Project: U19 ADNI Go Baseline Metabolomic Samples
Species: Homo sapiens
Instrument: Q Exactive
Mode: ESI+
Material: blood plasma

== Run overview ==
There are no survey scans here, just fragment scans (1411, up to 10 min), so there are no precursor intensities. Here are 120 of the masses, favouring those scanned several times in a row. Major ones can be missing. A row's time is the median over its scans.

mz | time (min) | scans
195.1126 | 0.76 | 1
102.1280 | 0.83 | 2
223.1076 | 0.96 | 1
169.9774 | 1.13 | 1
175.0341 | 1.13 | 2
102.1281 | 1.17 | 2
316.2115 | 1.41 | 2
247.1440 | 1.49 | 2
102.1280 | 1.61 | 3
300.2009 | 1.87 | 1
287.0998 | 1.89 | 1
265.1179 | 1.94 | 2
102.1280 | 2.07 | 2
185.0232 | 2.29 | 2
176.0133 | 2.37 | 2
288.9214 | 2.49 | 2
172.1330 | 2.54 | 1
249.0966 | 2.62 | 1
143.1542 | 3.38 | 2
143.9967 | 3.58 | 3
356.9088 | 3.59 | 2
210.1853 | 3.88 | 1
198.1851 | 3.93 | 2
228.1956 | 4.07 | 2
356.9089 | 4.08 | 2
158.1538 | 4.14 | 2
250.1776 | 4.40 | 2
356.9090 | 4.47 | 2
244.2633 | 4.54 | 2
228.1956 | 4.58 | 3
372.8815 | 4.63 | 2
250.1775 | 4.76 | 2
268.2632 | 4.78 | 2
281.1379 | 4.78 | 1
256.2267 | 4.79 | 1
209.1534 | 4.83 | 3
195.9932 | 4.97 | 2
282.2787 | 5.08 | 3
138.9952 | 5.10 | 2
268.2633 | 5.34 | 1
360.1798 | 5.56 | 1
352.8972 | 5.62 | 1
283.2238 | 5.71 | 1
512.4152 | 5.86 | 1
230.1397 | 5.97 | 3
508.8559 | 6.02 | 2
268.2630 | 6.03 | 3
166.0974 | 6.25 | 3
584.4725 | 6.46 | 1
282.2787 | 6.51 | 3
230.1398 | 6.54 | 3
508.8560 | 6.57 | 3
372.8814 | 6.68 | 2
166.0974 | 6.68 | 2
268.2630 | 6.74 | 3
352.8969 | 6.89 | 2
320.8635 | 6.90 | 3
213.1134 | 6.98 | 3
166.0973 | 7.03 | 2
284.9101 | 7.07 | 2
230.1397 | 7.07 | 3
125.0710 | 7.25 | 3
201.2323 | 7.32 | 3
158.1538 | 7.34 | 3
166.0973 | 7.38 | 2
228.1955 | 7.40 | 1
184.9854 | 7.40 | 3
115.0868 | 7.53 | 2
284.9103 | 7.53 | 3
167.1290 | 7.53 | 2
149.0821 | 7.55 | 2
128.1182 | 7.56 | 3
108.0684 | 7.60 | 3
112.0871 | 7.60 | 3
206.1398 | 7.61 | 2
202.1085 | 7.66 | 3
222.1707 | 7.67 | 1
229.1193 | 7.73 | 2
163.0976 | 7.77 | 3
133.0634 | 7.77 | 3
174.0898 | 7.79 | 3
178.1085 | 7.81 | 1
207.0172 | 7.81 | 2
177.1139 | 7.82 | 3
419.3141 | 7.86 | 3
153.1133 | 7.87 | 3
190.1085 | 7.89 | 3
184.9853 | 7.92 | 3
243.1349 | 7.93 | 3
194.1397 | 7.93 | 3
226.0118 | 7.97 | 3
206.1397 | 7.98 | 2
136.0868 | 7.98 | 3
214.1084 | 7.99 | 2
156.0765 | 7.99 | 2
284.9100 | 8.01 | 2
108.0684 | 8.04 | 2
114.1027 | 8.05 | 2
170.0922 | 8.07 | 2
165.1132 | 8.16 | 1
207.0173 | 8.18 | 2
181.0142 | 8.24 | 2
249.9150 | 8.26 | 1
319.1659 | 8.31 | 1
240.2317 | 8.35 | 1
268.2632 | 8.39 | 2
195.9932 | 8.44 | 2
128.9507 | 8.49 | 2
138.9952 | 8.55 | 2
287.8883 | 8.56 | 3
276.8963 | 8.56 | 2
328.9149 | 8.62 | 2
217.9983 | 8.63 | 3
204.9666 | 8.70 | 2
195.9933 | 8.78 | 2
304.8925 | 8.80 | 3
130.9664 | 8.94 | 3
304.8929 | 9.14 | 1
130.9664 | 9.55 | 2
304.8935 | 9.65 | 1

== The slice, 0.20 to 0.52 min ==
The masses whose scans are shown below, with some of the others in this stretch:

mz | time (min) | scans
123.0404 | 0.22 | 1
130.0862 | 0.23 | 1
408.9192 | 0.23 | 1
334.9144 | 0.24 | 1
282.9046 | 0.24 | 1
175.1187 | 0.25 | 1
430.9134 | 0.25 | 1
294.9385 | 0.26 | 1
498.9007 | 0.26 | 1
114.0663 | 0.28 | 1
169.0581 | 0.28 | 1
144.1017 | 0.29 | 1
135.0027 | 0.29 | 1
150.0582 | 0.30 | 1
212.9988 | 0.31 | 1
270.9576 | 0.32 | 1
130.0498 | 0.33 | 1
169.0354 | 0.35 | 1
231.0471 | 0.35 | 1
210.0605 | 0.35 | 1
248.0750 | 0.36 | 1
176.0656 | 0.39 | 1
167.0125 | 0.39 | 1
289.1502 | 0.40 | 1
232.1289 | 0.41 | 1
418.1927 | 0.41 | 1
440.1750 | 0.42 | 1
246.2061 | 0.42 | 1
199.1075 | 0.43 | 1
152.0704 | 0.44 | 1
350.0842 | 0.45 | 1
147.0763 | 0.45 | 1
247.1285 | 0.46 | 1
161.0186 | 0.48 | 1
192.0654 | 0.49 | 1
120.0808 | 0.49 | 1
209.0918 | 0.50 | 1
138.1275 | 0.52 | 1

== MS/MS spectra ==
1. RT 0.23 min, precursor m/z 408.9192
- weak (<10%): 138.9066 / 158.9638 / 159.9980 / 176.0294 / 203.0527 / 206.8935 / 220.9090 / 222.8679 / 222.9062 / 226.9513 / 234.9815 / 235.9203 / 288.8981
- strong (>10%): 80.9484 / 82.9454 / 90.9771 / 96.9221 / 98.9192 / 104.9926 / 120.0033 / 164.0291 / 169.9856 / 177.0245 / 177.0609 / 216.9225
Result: Likely inorganic or metal-containing ion. A better scan would help confirm this.

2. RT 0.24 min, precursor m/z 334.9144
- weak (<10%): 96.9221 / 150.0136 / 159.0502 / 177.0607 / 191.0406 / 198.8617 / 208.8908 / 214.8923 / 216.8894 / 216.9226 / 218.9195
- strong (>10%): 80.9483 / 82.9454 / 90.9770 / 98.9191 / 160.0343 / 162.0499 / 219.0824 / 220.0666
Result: Likely inorganic or metal-containing ion.

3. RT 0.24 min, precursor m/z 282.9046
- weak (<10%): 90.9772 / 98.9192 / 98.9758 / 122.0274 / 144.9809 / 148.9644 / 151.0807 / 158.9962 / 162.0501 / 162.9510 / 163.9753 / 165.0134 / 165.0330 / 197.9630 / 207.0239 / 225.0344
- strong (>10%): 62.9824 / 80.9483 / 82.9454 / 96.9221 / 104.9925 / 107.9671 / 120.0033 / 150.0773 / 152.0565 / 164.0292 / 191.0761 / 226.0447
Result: Likely inorganic or metal-containing ion. A better scan would help confirm this.

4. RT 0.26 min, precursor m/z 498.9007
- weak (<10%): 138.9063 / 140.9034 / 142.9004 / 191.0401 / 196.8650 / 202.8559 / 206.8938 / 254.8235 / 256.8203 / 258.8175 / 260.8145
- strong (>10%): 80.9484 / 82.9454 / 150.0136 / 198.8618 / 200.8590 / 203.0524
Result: Likely salt cluster ion.

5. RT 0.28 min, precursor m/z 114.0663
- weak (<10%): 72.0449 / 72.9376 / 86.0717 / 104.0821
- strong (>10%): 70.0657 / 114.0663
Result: Ion formula C4H8N3O+; adduct and structure open.

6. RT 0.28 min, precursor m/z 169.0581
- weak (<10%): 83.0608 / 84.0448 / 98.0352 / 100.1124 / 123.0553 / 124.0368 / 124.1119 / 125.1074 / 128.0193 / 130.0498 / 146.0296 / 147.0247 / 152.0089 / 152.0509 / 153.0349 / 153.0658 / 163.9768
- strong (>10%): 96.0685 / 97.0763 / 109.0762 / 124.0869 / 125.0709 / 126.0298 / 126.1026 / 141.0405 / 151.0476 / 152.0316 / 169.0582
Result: Glutamine, NC(=O)CCC(N)C(=O)O; C5H10N2O3, [M+Na]+. No standard was run.
Assigned peaks: 169.0582 C5H10N2NaO3+ (precursor) | 152.0316 C5H7NNaO3+ loss of NH3 | 151.0476 C5H8N2NaO2+ loss of H2O | 124.0368 C4H7NNaO2+ loss of CH3NO | 84.0448 C4H6NO+ loss of CH4NNaO2
Possible structures for C5H10N2O3 [M+Na]+ (probability): Glutamine, NC(=O)CCC(N)C(=O)O, p=0.92 | none of these, p=0.08

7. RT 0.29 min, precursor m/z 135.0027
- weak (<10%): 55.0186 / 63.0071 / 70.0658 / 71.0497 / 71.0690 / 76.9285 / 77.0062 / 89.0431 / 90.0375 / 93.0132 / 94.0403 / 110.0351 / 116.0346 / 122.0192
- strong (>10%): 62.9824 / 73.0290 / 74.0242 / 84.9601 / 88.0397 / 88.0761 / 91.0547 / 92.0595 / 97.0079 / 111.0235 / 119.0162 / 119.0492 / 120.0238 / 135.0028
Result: Not annotated.

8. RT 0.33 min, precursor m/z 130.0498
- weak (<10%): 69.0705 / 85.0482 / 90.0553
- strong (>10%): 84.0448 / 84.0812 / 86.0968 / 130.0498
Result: Comes out with scan 6, and the two masses fit one molecule, C5H10N2O3, as [M+Na]+ there and [M+H-NH3]+ here. That would make the ion C5H8NO3+.

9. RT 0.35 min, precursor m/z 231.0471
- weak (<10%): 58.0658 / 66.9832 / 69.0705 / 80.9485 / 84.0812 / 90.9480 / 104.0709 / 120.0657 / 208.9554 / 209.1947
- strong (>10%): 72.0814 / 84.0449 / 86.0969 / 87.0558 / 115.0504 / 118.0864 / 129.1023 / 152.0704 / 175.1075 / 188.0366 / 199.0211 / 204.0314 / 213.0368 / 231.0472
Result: Mass differences fit H2O to 213.0368, CH4O to 199.0211. Small ions: 115.0504 C4H7N2O2+.

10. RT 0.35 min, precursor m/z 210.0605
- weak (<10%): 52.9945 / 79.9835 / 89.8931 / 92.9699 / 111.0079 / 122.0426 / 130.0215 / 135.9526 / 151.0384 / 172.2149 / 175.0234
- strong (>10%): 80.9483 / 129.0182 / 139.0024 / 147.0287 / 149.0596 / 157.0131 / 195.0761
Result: Likely Citric acid, O=C(O)CC(O)(CC(=O)O)C(=O)O (C6H8O7, [M+NH4]+). A better scan would help confirm this.
Assigned peaks: 175.0234 C6H7O6+ loss of H2O + NH3 | 157.0131 C6H5O5+ loss of 2 H2O + NH3 | 147.0287 C5H7O5+ loss of CH5NO2 | 129.0182 C5H5O4+ | 111.0079 C5H3O3+
Possible structures for C6H8O7 [M+NH4]+ (probability): Citric acid, O=C(O)CC(O)(CC(=O)O)C(=O)O, p=0.72 | 2-(dioxiran-3-ylmethyl)-2-hydroxybutanedioic acid, O=C(O)CC(O)(CC1OO1)C(=O)O, p=0.04 | none of these, p=0.24

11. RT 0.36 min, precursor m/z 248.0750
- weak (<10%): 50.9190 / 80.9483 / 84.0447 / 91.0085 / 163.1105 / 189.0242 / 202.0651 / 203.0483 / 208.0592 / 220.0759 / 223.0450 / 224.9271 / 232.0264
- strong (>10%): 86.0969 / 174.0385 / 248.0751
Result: Likely Acyclovir, Nc1nc(O)c2ncn(COCCO)c2n1 (C8H11N5O3, [M+Na]+).

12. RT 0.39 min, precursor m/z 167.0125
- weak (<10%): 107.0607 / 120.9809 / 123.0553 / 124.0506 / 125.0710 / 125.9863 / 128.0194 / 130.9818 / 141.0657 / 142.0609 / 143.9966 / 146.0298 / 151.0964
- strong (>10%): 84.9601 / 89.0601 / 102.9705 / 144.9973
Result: Likely inorganic or metal-containing ion.

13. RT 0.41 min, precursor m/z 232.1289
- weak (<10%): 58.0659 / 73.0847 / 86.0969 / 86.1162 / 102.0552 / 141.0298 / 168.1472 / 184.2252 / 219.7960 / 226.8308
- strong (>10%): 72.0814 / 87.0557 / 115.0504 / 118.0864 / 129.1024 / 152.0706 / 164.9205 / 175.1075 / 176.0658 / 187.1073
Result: [M+H]+ of C9H17N3O4; a weak lead is Gly-Gly-Val, CC(C)C(NC(=O)CNC(=O)CN)C(=O)O or something close to it.
Assigned peaks: 187.1073 C8H15N2O3+ loss of CH3NO | 176.0658 C5H10N3O4+ loss of C4H8 | 175.1075 C7H15N2O3+ loss of C2H3NO | 152.0706 C8H10NO2+ | 129.1024 C6H13N2O+ | 118.0864 C5H12NO2+ | 115.0504 C4H7N2O2+ | 102.0552 C4H8NO2+ | 87.0557 C3H7N2O+ | 86.0969 C5H12N+ | 72.0814 C4H10N+ | 58.0659 C3H8N+

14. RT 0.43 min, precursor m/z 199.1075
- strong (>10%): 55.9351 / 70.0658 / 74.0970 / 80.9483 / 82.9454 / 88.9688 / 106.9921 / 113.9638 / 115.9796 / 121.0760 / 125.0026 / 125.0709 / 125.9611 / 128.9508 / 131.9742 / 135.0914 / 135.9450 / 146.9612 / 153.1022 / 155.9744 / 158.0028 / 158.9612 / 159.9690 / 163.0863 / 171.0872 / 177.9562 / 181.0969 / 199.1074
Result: Likely formula C9H14N2O3 ([M+H]+, ion C9H15N2O3+). Much of the strong signal is not assigned to this ion.

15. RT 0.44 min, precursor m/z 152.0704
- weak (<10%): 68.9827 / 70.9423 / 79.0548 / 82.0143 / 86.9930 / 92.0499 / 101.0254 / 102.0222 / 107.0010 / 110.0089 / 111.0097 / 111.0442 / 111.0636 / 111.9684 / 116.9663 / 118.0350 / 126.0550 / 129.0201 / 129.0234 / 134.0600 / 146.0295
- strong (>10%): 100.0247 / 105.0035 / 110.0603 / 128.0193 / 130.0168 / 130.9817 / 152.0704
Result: Acetaminophen, CC(=O)Nc1ccc(O)cc1; C8H9NO2, [M+H]+. No standard was run.

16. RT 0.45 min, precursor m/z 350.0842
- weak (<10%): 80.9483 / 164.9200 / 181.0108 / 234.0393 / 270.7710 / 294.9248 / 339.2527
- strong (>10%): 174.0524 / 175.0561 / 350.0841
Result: [M+Na]+ of C14H17NO8; probably Acetaminophen glucuronide, CC(=O)Nc1ccc(OC2OC(C(=O)O)C(O)C(O)C2O)cc1 or a near isomer.
Assigned peaks: 350.0841 C14H17NNaO8+ (precursor) | 174.0524 C8H9NNaO2+

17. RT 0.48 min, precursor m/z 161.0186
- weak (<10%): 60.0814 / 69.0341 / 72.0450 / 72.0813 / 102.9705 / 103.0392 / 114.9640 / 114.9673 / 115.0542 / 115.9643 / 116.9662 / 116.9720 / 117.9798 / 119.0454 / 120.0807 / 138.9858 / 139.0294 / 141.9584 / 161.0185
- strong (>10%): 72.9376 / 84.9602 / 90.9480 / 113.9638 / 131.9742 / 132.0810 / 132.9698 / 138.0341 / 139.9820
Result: Likely inorganic or metal-containing ion.

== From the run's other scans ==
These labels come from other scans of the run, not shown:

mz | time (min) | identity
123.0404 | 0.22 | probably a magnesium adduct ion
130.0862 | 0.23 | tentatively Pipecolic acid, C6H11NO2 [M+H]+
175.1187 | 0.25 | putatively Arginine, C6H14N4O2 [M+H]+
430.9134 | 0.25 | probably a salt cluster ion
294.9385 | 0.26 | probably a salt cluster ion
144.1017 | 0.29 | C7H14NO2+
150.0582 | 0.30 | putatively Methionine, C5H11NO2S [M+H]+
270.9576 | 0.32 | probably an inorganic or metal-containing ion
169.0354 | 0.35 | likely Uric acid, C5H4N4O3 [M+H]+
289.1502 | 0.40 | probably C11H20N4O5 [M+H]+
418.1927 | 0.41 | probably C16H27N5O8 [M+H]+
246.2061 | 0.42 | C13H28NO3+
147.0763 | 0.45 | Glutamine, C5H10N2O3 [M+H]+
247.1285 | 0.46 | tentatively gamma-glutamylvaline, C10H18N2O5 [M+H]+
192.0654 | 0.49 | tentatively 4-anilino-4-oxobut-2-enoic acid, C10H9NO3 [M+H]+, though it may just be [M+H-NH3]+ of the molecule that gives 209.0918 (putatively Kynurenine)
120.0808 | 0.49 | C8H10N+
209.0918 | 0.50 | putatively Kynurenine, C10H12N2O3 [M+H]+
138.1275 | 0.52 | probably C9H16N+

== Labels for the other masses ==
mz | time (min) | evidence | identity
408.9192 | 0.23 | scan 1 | probably an inorganic or metal-containing ion
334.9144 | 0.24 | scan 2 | probably an inorganic or metal-containing ion
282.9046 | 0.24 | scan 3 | probably an inorganic or metal-containing ion
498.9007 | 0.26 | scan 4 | probably a salt cluster ion
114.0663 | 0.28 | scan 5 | probably C4H8N3O+
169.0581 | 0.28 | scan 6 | Glutamine, C5H10N2O3 [M+Na]+
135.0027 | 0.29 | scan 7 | unassigned
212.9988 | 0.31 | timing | probably [M+2Na-H]+ of the molecule that gives 169.0354 (likely Uric acid)
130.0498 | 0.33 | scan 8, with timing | probably [M+H-NH3]+ of the molecule that gives 169.0581 (Glutamine)
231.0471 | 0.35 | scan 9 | unassigned
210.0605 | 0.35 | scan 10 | likely Citric acid, C6H8O7 [M+NH4]+
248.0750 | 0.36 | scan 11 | likely Acyclovir, C8H11N5O3 [M+Na]+
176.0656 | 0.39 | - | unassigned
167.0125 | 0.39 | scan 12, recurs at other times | probably an inorganic or metal-containing ion (perhaps background, or a peak's tail)
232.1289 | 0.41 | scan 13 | tentatively Gly-Gly-Val or an isomer, C9H17N3O4 [M+H]+
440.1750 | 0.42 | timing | probably [M+Na]+ of the molecule that gives 418.1927 (C16H27N5O8)
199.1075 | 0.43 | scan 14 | probably C9H14N2O3 [M+H]+ (the spectrum may be mixed)
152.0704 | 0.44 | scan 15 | likely Acetaminophen, C8H9NO2 [M+H]+
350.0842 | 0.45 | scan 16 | likely Acetaminophen glucuronide or an isomer, C14H17NO8 [M+Na]+
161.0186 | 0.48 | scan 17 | probably an inorganic or metal-containing ion

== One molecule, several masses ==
- At 0.28 min, 2 masses probably come from one molecule, Glutamine (C5H10N2O3): 169.0581 [M+Na]+ and 130.0498 [M+H-NH3]+.
- At 0.35 min, 2 masses probably come from one molecule, likely Uric acid (C5H4N4O3): 169.0354 [M+H]+ and 212.9988 [M+2Na-H]+.
- At 0.41 min, 2 masses probably come from one molecule, C16H27N5O8: 418.1927 [M+H]+ and 440.1750 [M+Na]+.